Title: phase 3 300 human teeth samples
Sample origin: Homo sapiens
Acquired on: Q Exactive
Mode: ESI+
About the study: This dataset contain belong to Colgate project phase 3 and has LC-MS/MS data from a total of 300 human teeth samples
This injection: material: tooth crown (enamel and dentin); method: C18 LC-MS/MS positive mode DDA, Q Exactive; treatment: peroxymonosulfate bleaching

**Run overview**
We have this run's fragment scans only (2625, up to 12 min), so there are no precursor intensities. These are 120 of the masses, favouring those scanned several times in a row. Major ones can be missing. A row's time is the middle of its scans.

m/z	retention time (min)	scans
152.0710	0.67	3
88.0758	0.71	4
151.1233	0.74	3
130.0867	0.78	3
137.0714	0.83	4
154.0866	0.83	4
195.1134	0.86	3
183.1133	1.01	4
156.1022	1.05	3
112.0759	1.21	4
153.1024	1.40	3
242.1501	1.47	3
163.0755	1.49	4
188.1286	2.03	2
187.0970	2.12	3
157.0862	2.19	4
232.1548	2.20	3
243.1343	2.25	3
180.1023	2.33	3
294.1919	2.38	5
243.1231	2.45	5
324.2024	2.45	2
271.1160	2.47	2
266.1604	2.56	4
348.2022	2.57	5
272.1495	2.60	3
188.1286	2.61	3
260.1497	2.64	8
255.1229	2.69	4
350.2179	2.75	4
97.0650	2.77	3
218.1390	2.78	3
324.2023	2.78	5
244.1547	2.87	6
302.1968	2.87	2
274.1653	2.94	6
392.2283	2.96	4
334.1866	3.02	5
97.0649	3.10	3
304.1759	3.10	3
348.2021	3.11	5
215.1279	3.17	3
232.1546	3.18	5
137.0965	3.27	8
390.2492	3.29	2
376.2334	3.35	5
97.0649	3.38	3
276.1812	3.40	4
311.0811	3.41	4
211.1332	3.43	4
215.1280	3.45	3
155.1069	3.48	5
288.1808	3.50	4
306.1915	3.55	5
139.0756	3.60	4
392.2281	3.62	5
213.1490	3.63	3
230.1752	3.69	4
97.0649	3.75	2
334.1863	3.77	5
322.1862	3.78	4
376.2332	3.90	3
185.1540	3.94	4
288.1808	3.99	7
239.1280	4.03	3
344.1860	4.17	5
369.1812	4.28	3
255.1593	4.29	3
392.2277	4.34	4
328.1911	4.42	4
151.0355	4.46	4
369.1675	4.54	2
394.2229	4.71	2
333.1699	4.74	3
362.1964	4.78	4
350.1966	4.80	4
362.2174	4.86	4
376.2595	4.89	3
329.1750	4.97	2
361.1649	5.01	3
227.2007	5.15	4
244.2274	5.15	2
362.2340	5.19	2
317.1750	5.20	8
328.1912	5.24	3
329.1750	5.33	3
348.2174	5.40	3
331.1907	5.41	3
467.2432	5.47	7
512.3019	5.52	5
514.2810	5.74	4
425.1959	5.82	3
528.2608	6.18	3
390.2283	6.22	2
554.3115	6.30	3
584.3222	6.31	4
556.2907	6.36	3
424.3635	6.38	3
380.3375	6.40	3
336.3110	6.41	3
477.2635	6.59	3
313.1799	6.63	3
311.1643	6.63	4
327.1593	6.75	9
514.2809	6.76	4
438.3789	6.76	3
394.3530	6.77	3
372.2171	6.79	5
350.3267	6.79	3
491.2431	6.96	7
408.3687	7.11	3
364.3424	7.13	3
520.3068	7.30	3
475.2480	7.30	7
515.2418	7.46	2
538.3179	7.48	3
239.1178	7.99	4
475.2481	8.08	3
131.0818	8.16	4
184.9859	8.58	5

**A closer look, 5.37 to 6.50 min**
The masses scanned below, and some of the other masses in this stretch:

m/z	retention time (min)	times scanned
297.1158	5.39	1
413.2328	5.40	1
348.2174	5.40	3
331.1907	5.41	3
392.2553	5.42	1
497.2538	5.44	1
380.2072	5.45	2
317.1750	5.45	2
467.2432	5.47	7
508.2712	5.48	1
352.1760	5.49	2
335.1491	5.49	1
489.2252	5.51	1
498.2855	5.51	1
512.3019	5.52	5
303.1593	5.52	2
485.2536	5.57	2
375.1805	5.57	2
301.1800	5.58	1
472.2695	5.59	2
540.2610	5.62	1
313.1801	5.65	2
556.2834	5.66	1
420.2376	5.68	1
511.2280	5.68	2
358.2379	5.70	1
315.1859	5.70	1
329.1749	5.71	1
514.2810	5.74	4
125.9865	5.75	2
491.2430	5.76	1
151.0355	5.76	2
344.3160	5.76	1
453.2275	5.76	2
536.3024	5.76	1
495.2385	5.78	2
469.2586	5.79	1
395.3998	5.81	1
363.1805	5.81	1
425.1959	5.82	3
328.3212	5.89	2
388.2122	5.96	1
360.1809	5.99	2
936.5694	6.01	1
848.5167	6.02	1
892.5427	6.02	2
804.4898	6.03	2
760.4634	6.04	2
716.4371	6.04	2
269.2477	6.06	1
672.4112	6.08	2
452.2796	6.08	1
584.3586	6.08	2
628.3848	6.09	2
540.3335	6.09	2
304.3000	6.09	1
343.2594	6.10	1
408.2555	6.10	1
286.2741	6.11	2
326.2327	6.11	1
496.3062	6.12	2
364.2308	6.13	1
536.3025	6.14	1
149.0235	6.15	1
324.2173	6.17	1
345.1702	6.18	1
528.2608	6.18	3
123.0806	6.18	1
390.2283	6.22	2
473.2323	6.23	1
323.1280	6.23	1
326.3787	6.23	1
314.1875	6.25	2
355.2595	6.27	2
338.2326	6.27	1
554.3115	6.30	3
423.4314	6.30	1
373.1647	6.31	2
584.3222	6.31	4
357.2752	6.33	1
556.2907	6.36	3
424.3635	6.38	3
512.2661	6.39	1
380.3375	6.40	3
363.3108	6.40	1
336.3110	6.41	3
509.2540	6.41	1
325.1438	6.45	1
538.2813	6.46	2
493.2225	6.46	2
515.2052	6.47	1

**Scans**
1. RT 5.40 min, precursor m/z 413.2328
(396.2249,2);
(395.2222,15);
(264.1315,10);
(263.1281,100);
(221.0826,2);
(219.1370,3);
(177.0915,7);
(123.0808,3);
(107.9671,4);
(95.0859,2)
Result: Likely formula C25H32O5 ([M+H]+, ion C25H33O5+). Estimated probability 0.80.
Peak formulas, by exact mass: 177.0915: C11H13O2+; 263.1281: C15H19O4+ (C10H14O lost); 395.2222: C25H31O4+ (H2O lost)

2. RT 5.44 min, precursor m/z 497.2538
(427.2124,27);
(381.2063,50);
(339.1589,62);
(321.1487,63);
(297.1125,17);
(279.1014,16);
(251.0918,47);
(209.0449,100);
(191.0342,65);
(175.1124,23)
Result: Best ion formula, uncertain: C29H37O7+. Estimated probability 0.55.
Peak formulas, by exact mass: 175.1124: C12H15O+; 191.0342: C10H7O4+; 209.0449: C10H9O5+; 251.0918: C13H15O5+; 279.1014: C18H15O3+; 297.1125: C18H17O4+; 321.1487: C21H21O3+ (C8H16O4 lost); 339.1589: C21H23O4+ (C8H14O3 lost); 381.2063: C24H29O4+ (C5H8O3 lost); 427.2124: C25H31O6+ (C4H6O lost)

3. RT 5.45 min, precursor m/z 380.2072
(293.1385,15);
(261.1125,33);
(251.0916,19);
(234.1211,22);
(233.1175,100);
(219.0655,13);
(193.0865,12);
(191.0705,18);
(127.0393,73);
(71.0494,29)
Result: Likely formula C20H26O6 ([M+NH4]+, ion C20H30NO6+). Estimated probability 0.76.
Peak formulas, by exact mass: 71.0494: C4H7O+; 127.0393: C6H7O3+; 191.0705: C11H11O3+ (C9H19NO3 lost); 193.0865: C11H13O3+ (C9H17NO3 lost); 219.0655: C12H11O4+ (C8H19NO2 lost); 233.1175: C14H17O3+ (C6H13NO3 lost); 251.0916: C13H15O5+ (C7H15NO lost); 261.1125: C15H17O4+ (C5H13NO2 lost); 293.1385: C16H21O5+ (C4H9NO lost)

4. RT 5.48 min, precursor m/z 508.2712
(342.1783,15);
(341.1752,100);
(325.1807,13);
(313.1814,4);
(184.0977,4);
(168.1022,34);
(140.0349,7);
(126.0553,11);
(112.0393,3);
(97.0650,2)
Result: Best ion formula, uncertain: C30H38NO6+. This ion alone may not settle the call. Estimated probability 0.59.
Peak formulas, by exact mass: 126.0553: C6H8NO2+; 140.0349: C6H6NO3+; 168.1022: C9H14NO2+; 313.1814: C20H25O3+ (C10H13NO3 lost); 325.1807: C21H25O3+ (C9H13NO3 lost); 341.1752: C21H25O4+ (C9H13NO2 lost)

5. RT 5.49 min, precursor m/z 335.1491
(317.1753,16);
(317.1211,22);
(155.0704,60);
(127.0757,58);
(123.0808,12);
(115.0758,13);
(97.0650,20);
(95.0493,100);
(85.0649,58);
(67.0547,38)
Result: Best ion formula, uncertain: C18H23O6+. Estimated probability 0.55.
Peak formulas, by exact mass: 67.0547: C5H7+; 85.0649: C5H9O+; 95.0493: C6H7O+; 97.0650: C6H9O+; 115.0758: C6H11O2+; 127.0757: C7H11O2+; 155.0704: C8H11O3+ (C10H12O3 lost)

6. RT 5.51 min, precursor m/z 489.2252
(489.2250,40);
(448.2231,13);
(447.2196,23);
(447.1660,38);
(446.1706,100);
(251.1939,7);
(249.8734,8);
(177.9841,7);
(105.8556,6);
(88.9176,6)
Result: Likely formula C28H34O6 ([M+Na]+, ion C28H34NaO6+). This ion alone may not settle the call. Estimated probability 0.71.
Peak formulas, by exact mass: 446.1706: C25H27NaO6+•; 448.2231: C26H33NaO5+•; 489.2250: C28H34NaO6+ (precursor)

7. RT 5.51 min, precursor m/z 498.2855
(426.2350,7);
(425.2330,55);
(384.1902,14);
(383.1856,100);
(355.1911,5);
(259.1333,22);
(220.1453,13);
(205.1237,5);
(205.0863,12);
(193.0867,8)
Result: Best ion formula, uncertain: C29H40NO6+. Estimated probability 0.62.
Peak formulas, by exact mass: 193.0867: C11H13O3+; 205.0863: C12H13O3+; 205.1237: C13H17O2+; 220.1453: C14H20O2+•; 259.1333: C16H19O3+; 355.1911: C22H27O4+ (C7H13NO2 lost); 383.1856: C23H27O5+ (C6H13NO lost); 425.2330: C26H33O5+ (C3H7NO lost)

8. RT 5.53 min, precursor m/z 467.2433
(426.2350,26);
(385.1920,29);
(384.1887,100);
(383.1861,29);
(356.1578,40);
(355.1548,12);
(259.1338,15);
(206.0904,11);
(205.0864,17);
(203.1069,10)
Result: Comes out with scan 6, and the two masses fit one molecule, C28H34O6, as [M+Na]+ there and [M+H]+ here. That would make the ion C28H35O6+.

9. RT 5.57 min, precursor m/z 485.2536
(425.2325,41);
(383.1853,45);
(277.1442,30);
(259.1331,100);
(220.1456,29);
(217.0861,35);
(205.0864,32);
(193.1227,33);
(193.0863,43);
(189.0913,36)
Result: Likely formula C28H36O7 ([M+H]+, ion C28H37O7+). Estimated probability 0.89.
Structure candidates for C28H36O7 [M+H]+, most likely first: 0.39 CCCc1c(OCCCOc2ccc(C(C)=O)c(OC)c2CCC)ccc2c1OC(C(=O)O)CC2; 0.61 not listed
Peak formulas, by exact mass: 189.0913: C12H13O2+; 193.0863: C11H13O3+; 193.1227: C12H17O2+; 205.0864: C12H13O3+; 217.0861: C13H13O3+; 220.1456: C14H20O2+•; 259.1331: C16H19O3+; 277.1442: C16H21O4+; 383.1853: C23H27O5+ (C5H10O2 lost); 425.2325: C26H33O5+ (C2H4O2 lost)

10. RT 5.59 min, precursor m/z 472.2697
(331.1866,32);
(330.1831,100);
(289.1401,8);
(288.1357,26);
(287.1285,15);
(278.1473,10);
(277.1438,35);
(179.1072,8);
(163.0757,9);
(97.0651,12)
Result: Best ion formula, uncertain: C27H38NO6+. Estimated probability 0.59.
Peak formulas, by exact mass: 97.0651: C6H9O+; 163.0757: C10H11O2+; 179.1072: C11H15O2+; 277.1438: C16H21O4+ (C11H17NO2 lost); 287.1285: C17H19O4+ (C10H19NO2 lost); 288.1357: C17H20O4+•; 330.1831: C20H26O4+•

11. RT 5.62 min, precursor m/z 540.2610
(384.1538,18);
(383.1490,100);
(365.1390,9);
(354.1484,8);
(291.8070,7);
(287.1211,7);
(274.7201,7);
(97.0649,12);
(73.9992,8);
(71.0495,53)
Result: Low-mass fragments fit 97.0649 C6H9O+, 71.0495 C4H7O+. No confident formula. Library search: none.

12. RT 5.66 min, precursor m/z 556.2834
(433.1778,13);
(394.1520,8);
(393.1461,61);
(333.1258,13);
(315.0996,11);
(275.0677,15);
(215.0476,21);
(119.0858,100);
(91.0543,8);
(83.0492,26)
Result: Low-mass fragments fit 119.0858 C9H11+, 91.0543 C7H7+, 83.0492 C5H7O+. No confident formula. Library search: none.

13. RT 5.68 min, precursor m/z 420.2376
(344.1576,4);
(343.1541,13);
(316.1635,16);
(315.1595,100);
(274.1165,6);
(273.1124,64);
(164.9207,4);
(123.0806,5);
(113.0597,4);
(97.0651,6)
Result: Low-mass fragments fit 97.0651 C6H9O+. Formula candidates: C23H34NO6+ 0.29. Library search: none.

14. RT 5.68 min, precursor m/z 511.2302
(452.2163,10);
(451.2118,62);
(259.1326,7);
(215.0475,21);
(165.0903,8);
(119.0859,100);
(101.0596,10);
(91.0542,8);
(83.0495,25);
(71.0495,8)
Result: Formula candidates: C22H40O11P+ 0.61; C27H36NaO8+ 0.16. The first would be C22H39O11P as [M+H]+. Under C22H40O11P+: assigned ions: 451.2118 C20H36O9P+, 259.1326 C16H19O3+, 215.0475 C9H12O4P+, 119.0859 C9H11+, 101.0596 C5H9O2+, 91.0542 C7H7+, 83.0495 C5H7O+, 71.0495 C4H7O+. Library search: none.

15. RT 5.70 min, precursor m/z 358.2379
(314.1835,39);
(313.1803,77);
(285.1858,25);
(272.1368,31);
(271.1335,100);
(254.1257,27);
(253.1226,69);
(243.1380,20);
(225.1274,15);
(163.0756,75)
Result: Best ion formula, uncertain: C22H32NO3+. Estimated probability 0.85.
Peak formulas, by exact mass: 163.0756: C10H11O2+ (C12H21NO lost); 225.1274: C16H17O+ (C6H15NO2 lost); 243.1380: C16H19O2+ (C6H13NO lost); 271.1335: C17H19O3+ (C5H13N lost); 285.1858: C19H25O2+ (C3H7NO lost); 313.1803: C20H25O3+ (C2H7N lost)

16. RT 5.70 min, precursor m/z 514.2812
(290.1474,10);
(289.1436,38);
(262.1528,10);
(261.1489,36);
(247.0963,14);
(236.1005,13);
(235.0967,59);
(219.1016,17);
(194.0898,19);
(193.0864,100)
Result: Best ion formula, uncertain: C29H40NO7+. Estimated probability 0.58.
Peak formulas, by exact mass: 193.0864: C11H13O3+; 219.1016: C13H15O3+; 235.0967: C13H15O4+; 247.0963: C14H15O4+; 261.1489: C16H21O3+; 289.1436: C17H21O4+

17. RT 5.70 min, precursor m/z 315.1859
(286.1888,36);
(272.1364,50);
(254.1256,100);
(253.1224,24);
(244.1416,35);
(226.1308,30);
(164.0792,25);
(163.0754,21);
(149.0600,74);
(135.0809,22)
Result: No confident formula. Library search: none.

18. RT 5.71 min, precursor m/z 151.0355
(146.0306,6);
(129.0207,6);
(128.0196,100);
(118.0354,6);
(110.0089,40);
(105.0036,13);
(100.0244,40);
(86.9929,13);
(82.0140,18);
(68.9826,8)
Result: Likely magnesium adduct ion: MgC5H7N2O2+. Estimated probability 0.79.

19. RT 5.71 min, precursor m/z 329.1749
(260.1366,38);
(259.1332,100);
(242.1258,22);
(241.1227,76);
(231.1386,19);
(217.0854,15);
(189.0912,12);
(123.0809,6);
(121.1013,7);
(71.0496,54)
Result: Likely formula C20H24O4 ([M+H]+, ion C20H25O4+). Estimated probability 0.87.
Peak formulas, by exact mass: 71.0496: C4H7O+; 121.1013: C9H13+; 189.0912: C12H13O2+ (C8H12O2 lost); 217.0854: C13H13O3+ (C7H12O lost); 231.1386: C15H19O2+ (C5H6O2 lost); 241.1227: C16H17O2+ (C4H8O2 lost); 259.1332: C16H19O3+ (C4H6O lost)

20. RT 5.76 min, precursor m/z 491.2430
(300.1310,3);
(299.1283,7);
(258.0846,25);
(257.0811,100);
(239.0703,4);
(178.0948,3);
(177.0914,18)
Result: Likely formula C30H34O6 ([M+H]+, ion C30H35O6+). Estimated probability 0.75.
Peak formulas, by exact mass: 177.0914: C11H13O2+; 239.0703: C15H11O3+; 257.0811: C15H13O4+; 299.1283: C18H19O4+ (C12H16O2 lost)

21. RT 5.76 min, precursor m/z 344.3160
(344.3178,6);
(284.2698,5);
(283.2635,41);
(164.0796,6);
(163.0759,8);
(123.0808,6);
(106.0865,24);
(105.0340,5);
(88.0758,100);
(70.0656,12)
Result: [M+H]+ of C20H41NO3; a weak lead is N,N-bis(2-hydroxyethyl)hexadecanamide, CCCCCCCCCCCCCCCC(=O)N(CCO)CCO or something close to it. Estimated probability 0.63. Class: Fatty Acyls.
Peak formulas, by exact mass: 70.0656: C4H8N+; 88.0758: C4H10NO+; 106.0865: C4H12NO2+; 283.2635: C18H35O2+ (C2H7NO lost); 344.3178: C20H42NO3+ (precursor)

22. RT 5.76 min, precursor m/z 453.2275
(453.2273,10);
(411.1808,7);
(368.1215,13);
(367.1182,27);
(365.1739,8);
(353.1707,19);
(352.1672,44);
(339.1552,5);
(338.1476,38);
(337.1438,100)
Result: Likely formula C27H32O6 ([M+H]+, ion C27H33O6+). Estimated probability 0.89.
Peak formulas, by exact mass: 337.1438: C21H21O4+ (C6H12O2 lost); 352.1672: C22H24O4+•; 367.1182: C21H19O6+ (C6H14 lost); 411.1808: C24H27O6+ (C3H6 lost); 453.2273: C27H33O6+ (precursor)

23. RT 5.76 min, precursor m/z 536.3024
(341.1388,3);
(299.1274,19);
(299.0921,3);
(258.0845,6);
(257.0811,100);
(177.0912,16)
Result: Formula candidates: C32H42NO6+ 0.32. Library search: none.

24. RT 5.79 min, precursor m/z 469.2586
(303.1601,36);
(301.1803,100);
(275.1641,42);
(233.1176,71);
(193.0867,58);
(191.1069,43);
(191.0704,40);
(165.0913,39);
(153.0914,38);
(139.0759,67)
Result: Likely formula C28H36O6 ([M+H]+, ion C28H37O6+). This scan alone may not settle the call. Estimated probability 0.76.
Peak formulas, by exact mass: 139.0759: C8H11O2+; 153.0914: C9H13O2+; 165.0913: C10H13O2+; 191.0704: C11H11O3+; 191.1069: C12H15O2+; 193.0867: C11H13O3+; 233.1176: C14H17O3+; 275.1641: C17H23O3+ (C11H14O3 lost); 301.1803: C19H25O3+ (C9H12O3 lost); 303.1601: C18H23O4+ (C10H14O2 lost)

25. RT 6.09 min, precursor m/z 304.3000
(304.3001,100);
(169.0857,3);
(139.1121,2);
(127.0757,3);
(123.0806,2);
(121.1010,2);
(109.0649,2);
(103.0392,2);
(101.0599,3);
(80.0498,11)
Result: [M]+ of C21H38N; a weak lead is Cetylpyridinium, CCCCCCCCCCCCCCCC[n+]1ccccc1 or something close to it.

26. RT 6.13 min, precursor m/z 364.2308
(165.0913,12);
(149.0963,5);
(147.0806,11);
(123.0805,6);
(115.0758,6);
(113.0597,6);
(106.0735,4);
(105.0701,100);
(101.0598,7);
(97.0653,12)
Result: Low-mass fragments fit 115.0758 C6H11O2+, 113.0597 C6H9O2+, 105.0701 C8H9+, 101.0598 C5H9O2+, 97.0653 C6H9O+. Formula candidates: C21H34NO2S+ 0.44. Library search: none.

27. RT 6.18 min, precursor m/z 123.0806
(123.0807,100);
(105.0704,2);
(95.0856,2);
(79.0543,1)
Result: Likely formula C8H10O ([M+H]+, ion C8H11O+). Estimated probability 0.90.
Structure candidates for C8H10O [M+H]+, most likely first: 0.06 5-Hepten-3-yn-2-one, 6-methyl- (9CI), CC(=O)C#CC=C(C)C; 0.05 2-cyclohex-3-en-1-ylideneacetaldehyde, O=CC=C1CC=CCC1; 0.04 octa-2,4,7-trienal, C=CCC=CC=CC=O; 0.85 not listed
Peak formulas, by exact mass: 79.0543: C6H7+ (C2H4O lost); 95.0856: C7H11+ (CO lost); 105.0704: C8H9+ (H2O lost)

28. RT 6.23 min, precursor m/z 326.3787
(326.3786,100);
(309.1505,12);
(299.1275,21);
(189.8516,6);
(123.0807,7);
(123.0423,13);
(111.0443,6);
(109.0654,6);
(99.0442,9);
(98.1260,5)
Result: Best ion formula, uncertain: C22H48N+.

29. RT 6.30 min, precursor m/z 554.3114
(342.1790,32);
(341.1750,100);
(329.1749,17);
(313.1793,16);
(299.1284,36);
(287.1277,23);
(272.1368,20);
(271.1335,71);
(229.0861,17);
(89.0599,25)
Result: Best ion formula, uncertain: C32H44NO7+. Estimated probability 0.55.
Peak formulas, by exact mass: 229.0861: C14H13O3+; 271.1335: C17H19O3+; 287.1277: C17H19O4+; 299.1284: C18H19O4+; 313.1793: C20H25O3+; 329.1749: C20H25O4+; 341.1750: C21H25O4+

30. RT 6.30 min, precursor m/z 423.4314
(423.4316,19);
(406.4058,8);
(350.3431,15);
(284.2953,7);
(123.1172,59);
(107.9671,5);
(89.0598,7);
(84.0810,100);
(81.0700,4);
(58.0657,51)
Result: Likely N-(2,2,6,6-tetramethylpiperidin-4-yl)octadecanamide, CCCCCCCCCCCCCCCCCC(=O)NC1CC(C)(C)NC(C)(C)C1 or a close isomer (C27H54N2O, [M+H]+). Estimated probability 0.76. Class: Fatty Acyls.
Peak formulas, by exact mass: 58.0657: C3H8N+; 84.0810: C5H10N+; 123.1172: C9H15+; 284.2953: C18H38NO+ (C9H17N lost); 350.3431: C23H44NO+ (C4H11N lost); 406.4058: C27H52NO+ (NH3 lost); 423.4316: C27H55N2O+ (precursor)

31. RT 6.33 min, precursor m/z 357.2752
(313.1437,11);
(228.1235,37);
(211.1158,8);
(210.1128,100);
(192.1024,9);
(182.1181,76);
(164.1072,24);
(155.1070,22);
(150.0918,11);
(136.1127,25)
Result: Likely formula C19H33NO4 ([M+NH4]+, ion C19H37N2O4+). Estimated probability 0.96.
Peak formulas, by exact mass: 136.1127: C9H14N+; 150.0918: C9H12NO+; 155.1070: C9H15O2+; 164.1072: C10H14NO+; 182.1181: C10H16NO2+ (C9H21NO2 lost); 192.1024: C11H14NO2+; 228.1235: C11H18NO4+ (C8H19N lost)

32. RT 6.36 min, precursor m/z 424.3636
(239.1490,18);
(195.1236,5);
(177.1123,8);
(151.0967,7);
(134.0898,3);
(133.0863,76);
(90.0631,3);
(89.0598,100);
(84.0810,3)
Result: Likely Laureth-5, CCCCCCCCCCCCOCCOCCOCCOCCOCCO or a close isomer (C22H46O6, [M+NH4]+). Estimated probability 0.78.
Structure candidates for C22H46O6 [M+NH4]+, most likely first: 0.49 Laureth-5, CCCCCCCCCCCCOCCOCCOCCOCCOCCO; 0.17 CCCCCCCCCCC(C)OCCOCCOCCOCCOCCO; 0.09 CCCCCCCCCC(CC)OCCOCCOCCOCCOCCO; 0.04 CCCCCCCC(CCCC)OCCOCCOCCOCCOCCO; 0.21 not listed
Peak formulas, by exact mass: 151.0967: C6H15O4+; 195.1236: C8H19O5+; 239.1490: C10H23O6+ (C12H27N lost)

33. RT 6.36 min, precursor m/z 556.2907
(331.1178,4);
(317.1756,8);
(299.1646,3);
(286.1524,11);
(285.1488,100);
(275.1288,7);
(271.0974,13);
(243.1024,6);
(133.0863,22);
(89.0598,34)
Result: Low-mass fragments fit 133.0863 C6H13O3+, 89.0598 C4H9O2+. Possible markers: 133.0863 (polyethylene glycol unit), 89.0598 (polyethylene glycol unit). No confident formula. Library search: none.

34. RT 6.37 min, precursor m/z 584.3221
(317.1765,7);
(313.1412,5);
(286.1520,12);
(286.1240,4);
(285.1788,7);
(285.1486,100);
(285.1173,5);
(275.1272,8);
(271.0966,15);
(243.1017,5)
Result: Best ion formula, uncertain: C33H46NO8+. Estimated probability 0.51.
Peak formulas, by exact mass: 243.1017: C15H15O3+; 271.0966: C16H15O4+; 285.1486: C18H21O3+; 317.1765: C19H25O4+

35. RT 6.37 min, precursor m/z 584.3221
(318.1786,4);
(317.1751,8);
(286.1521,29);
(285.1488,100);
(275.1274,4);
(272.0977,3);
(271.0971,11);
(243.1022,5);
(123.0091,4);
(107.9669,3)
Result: Best ion formula, uncertain: C33H46NO8+. Estimated probability 0.51.
Peak formulas, by exact mass: 243.1022: C15H15O3+; 271.0971: C16H15O4+; 275.1274: C16H19O4+; 285.1488: C18H21O3+; 317.1751: C19H25O4+

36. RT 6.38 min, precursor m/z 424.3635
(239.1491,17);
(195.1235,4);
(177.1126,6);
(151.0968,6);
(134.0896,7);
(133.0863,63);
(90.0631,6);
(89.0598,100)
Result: Likely Laureth-5, CCCCCCCCCCCCOCCOCCOCCOCCOCCO or a close isomer (C22H46O6, [M+NH4]+). Estimated probability 0.78. Class: Organooxygen compounds.
Structure candidates for C22H46O6 [M+NH4]+, most likely first: 0.49 Laureth-5, CCCCCCCCCCCCOCCOCCOCCOCCOCCO; 0.17 CCCCCCCCCCC(C)OCCOCCOCCOCCOCCO; 0.09 CCCCCCCCCC(CC)OCCOCCOCCOCCOCCO; 0.04 CCCCCCCC(CCCC)OCCOCCOCCOCCOCCO; 0.21 not listed
Peak formulas, by exact mass: 151.0968: C6H15O4+; 195.1235: C8H19O5+; 239.1491: C10H23O6+ (C12H27N lost)

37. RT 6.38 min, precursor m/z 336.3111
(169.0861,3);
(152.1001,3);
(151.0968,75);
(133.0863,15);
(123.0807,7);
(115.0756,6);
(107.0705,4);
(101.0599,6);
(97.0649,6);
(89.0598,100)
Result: Likely Triethylene Glycol Monododecyl Ether, CCCCCCCCCCCCOCCOCCOCCO or a close isomer (C18H38O4, [M+NH4]+). Estimated probability 0.76. Class: Organooxygen compounds.
Peak formulas, by exact mass: 97.0649: C6H9O+; 101.0599: C5H9O2+; 115.0756: C6H11O2+; 151.0968: C6H15O4+ (C12H27N lost)

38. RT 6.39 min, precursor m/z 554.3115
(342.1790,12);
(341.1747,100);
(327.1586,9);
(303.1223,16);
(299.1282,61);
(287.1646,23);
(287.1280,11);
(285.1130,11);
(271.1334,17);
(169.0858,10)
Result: Best ion formula, uncertain: C32H44NO7+. Estimated probability 0.55.
Peak formulas, by exact mass: 169.0858: C9H13O3+; 271.1334: C17H19O3+; 285.1130: C17H17O4+; 287.1280: C17H19O4+; 287.1646: C18H23O3+; 299.1282: C18H19O4+; 303.1223: C17H19O5+; 327.1586: C20H23O4+; 341.1747: C21H25O4+

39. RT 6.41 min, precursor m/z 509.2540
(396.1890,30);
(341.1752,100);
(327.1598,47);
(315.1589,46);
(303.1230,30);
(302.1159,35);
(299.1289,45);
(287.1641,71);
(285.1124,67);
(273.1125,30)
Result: Likely formula C30H36O7 ([M+H]+, ion C30H37O7+). Estimated probability 0.78.
Peak formulas, by exact mass: 273.1125: C16H17O4+; 285.1124: C17H17O4+; 287.1641: C18H23O3+; 299.1289: C18H19O4+; 302.1159: C17H18O5+•; 303.1230: C17H19O5+; 315.1589: C19H23O4+ (C11H14O3 lost); 327.1598: C20H23O4+ (C10H14O3 lost); 341.1752: C21H25O4+ (C9H12O3 lost)

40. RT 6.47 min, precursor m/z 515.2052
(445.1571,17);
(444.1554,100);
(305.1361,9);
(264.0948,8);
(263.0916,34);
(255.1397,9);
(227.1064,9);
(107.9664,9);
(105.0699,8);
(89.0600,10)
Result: Low-mass fragments fit 105.0699 C8H9+, 89.0600 C4H9O2+. No confident formula. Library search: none.

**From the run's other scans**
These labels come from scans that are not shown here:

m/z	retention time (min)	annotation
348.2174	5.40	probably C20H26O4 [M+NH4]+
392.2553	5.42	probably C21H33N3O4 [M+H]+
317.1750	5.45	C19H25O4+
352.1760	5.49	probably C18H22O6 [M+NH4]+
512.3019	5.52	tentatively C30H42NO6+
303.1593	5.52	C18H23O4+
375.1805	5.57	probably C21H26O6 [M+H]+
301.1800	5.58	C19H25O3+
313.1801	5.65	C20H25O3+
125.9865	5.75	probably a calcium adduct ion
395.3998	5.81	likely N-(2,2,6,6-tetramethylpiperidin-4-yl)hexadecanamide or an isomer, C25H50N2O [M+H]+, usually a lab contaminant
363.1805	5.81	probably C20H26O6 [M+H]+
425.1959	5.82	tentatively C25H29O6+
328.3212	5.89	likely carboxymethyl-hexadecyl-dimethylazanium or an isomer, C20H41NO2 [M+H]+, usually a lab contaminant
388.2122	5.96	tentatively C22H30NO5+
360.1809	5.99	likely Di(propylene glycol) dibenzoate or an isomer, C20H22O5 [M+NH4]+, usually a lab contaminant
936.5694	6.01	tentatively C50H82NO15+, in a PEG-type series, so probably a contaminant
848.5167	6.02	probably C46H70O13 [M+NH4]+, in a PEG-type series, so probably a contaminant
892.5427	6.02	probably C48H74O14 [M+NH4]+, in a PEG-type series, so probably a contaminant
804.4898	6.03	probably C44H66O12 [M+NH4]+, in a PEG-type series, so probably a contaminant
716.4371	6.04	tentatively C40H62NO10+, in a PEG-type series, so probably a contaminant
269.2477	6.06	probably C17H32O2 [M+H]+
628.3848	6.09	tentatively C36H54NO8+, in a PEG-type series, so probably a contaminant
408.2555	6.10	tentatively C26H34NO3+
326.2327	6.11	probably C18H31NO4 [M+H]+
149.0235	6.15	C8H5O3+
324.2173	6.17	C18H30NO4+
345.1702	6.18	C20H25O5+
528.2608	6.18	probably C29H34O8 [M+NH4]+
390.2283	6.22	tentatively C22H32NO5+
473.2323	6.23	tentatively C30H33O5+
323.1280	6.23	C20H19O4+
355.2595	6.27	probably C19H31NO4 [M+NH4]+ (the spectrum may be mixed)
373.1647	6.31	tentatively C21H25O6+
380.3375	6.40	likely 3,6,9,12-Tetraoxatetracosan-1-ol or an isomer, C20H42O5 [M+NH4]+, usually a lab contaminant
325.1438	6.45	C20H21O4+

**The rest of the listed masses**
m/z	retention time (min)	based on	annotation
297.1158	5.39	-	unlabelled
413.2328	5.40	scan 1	probably C25H32O5 [M+H]+
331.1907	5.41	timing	probably [M+H]+ of the molecule that gives 348.2174 (C20H26O4)
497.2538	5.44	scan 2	tentatively C29H37O7+
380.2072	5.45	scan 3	probably C20H26O6 [M+NH4]+
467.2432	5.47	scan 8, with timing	probably [M+H]+ of the molecule that gives 489.2252 (C28H34O6)
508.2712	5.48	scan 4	tentatively C30H38NO6+
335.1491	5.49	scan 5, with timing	probably [M+H]+ of the molecule that gives 352.1760 (C18H22O6)
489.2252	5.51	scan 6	probably C28H34O6 [M+Na]+
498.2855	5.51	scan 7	tentatively C29H40NO6+
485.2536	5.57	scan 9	probably C28H36O7 [M+H]+
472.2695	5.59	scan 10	tentatively C27H38NO6+
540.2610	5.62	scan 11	unlabelled
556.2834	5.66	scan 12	unlabelled
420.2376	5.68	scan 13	unlabelled
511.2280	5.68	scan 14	unlabelled
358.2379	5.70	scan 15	tentatively C22H32NO3+
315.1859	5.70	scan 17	unlabelled
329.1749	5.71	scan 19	probably C20H24O4 [M+H]+
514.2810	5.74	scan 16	tentatively C29H40NO7+
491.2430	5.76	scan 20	probably C30H34O6 [M+H]+
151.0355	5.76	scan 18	probably a magnesium adduct ion
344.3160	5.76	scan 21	tentatively N,N-bis(2-hydroxyethyl)hexadecanamide or an isomer, C20H41NO3 [M+H]+, usually a lab contaminant
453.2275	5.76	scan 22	probably C27H32O6 [M+H]+
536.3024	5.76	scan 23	unlabelled
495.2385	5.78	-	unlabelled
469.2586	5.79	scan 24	probably C28H36O6 [M+H]+
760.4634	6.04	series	likely a PEG-type polymer or detergent, one of a series with steps of C2H4O
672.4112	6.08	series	likely a PEG-type polymer or detergent, one of a series with steps of C2H4O
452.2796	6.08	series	likely a PEG-type polymer or detergent, one of a series with steps of C2H4O
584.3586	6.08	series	likely a PEG-type polymer or detergent, one of a series with steps of C2H4O
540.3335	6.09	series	likely a PEG-type polymer or detergent, one of a series with steps of C2H4O
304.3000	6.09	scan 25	tentatively Cetylpyridinium or an isomer, C21H38N [M]+, usually a lab contaminant
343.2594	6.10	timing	probably [M+NH4]+ of the molecule that gives 326.2327 (C18H31NO4)
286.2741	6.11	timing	probably [M+NH4]+ of the molecule that gives 269.2477 (C17H32O2)
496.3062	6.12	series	likely a PEG-type polymer or detergent, one of a series with steps of C2H4O
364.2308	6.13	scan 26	unlabelled
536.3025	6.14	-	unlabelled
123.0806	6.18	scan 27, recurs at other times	probably C8H10O [M+H]+ (perhaps background, or a peak's tail)
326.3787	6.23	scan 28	tentatively C22H48N+
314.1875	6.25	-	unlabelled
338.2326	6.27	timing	probably [M+H]+ of the molecule that gives 355.2595 (C19H31NO4)
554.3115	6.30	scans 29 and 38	tentatively C32H44NO7+
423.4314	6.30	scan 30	likely N-(2,2,6,6-tetramethylpiperidin-4-yl)octadecanamide or an isomer, C27H54N2O [M+H]+, usually a lab contaminant
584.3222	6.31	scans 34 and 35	tentatively C33H46NO8+
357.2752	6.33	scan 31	probably C19H33NO4 [M+NH4]+
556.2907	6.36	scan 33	unlabelled
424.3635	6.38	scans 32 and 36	likely Laureth-5 or an isomer, C22H46O6 [M+NH4]+, usually a lab contaminant
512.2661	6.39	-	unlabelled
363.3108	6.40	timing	probably [M+H]+ of the molecule that gives 380.3375 (likely 3,6,9,12-Tetraoxatetracosan-1-ol or an isomer), usually a lab contaminant
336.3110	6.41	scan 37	likely Triethylene Glycol Monododecyl Ether or an isomer, C18H38O4 [M+NH4]+, usually a lab contaminant
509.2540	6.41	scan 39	probably C30H36O7 [M+H]+
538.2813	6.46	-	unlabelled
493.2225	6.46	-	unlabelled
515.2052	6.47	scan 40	unlabelled

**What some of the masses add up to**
- At 5.40 min, 2 masses probably come from one molecule, C20H26O4: 348.2174 [M+NH4]+ and 331.1907 [M+H]+.
- At 5.49 min, 2 masses probably come from one molecule, C18H22O6: 352.1760 [M+NH4]+ and 335.1491 [M+H]+.
- At 5.51 min, 2 masses probably come from one molecule, C28H34O6: 489.2252 [M+Na]+ and 467.2432 [M+H]+.
- At 6.06 min, 2 masses probably come from one molecule, C17H32O2: 269.2477 [M+H]+ and 286.2741 [M+NH4]+.
- At 6.11 min, 2 masses probably come from one molecule, C18H31NO4: 326.2327 [M+H]+ and 343.2594 [M+NH4]+.
- At 6.27 min, 2 masses probably come from one molecule, C19H31NO4: 355.2595 [M+NH4]+ and 338.2326 [M+H]+.
- At 6.40 min, 2 masses probably come from one molecule, likely 3,6,9,12-Tetraoxatetracosan-1-ol or an isomer (C20H42O5), usually a lab contaminant: 380.3375 [M+NH4]+ and 363.3108 [M+H]+.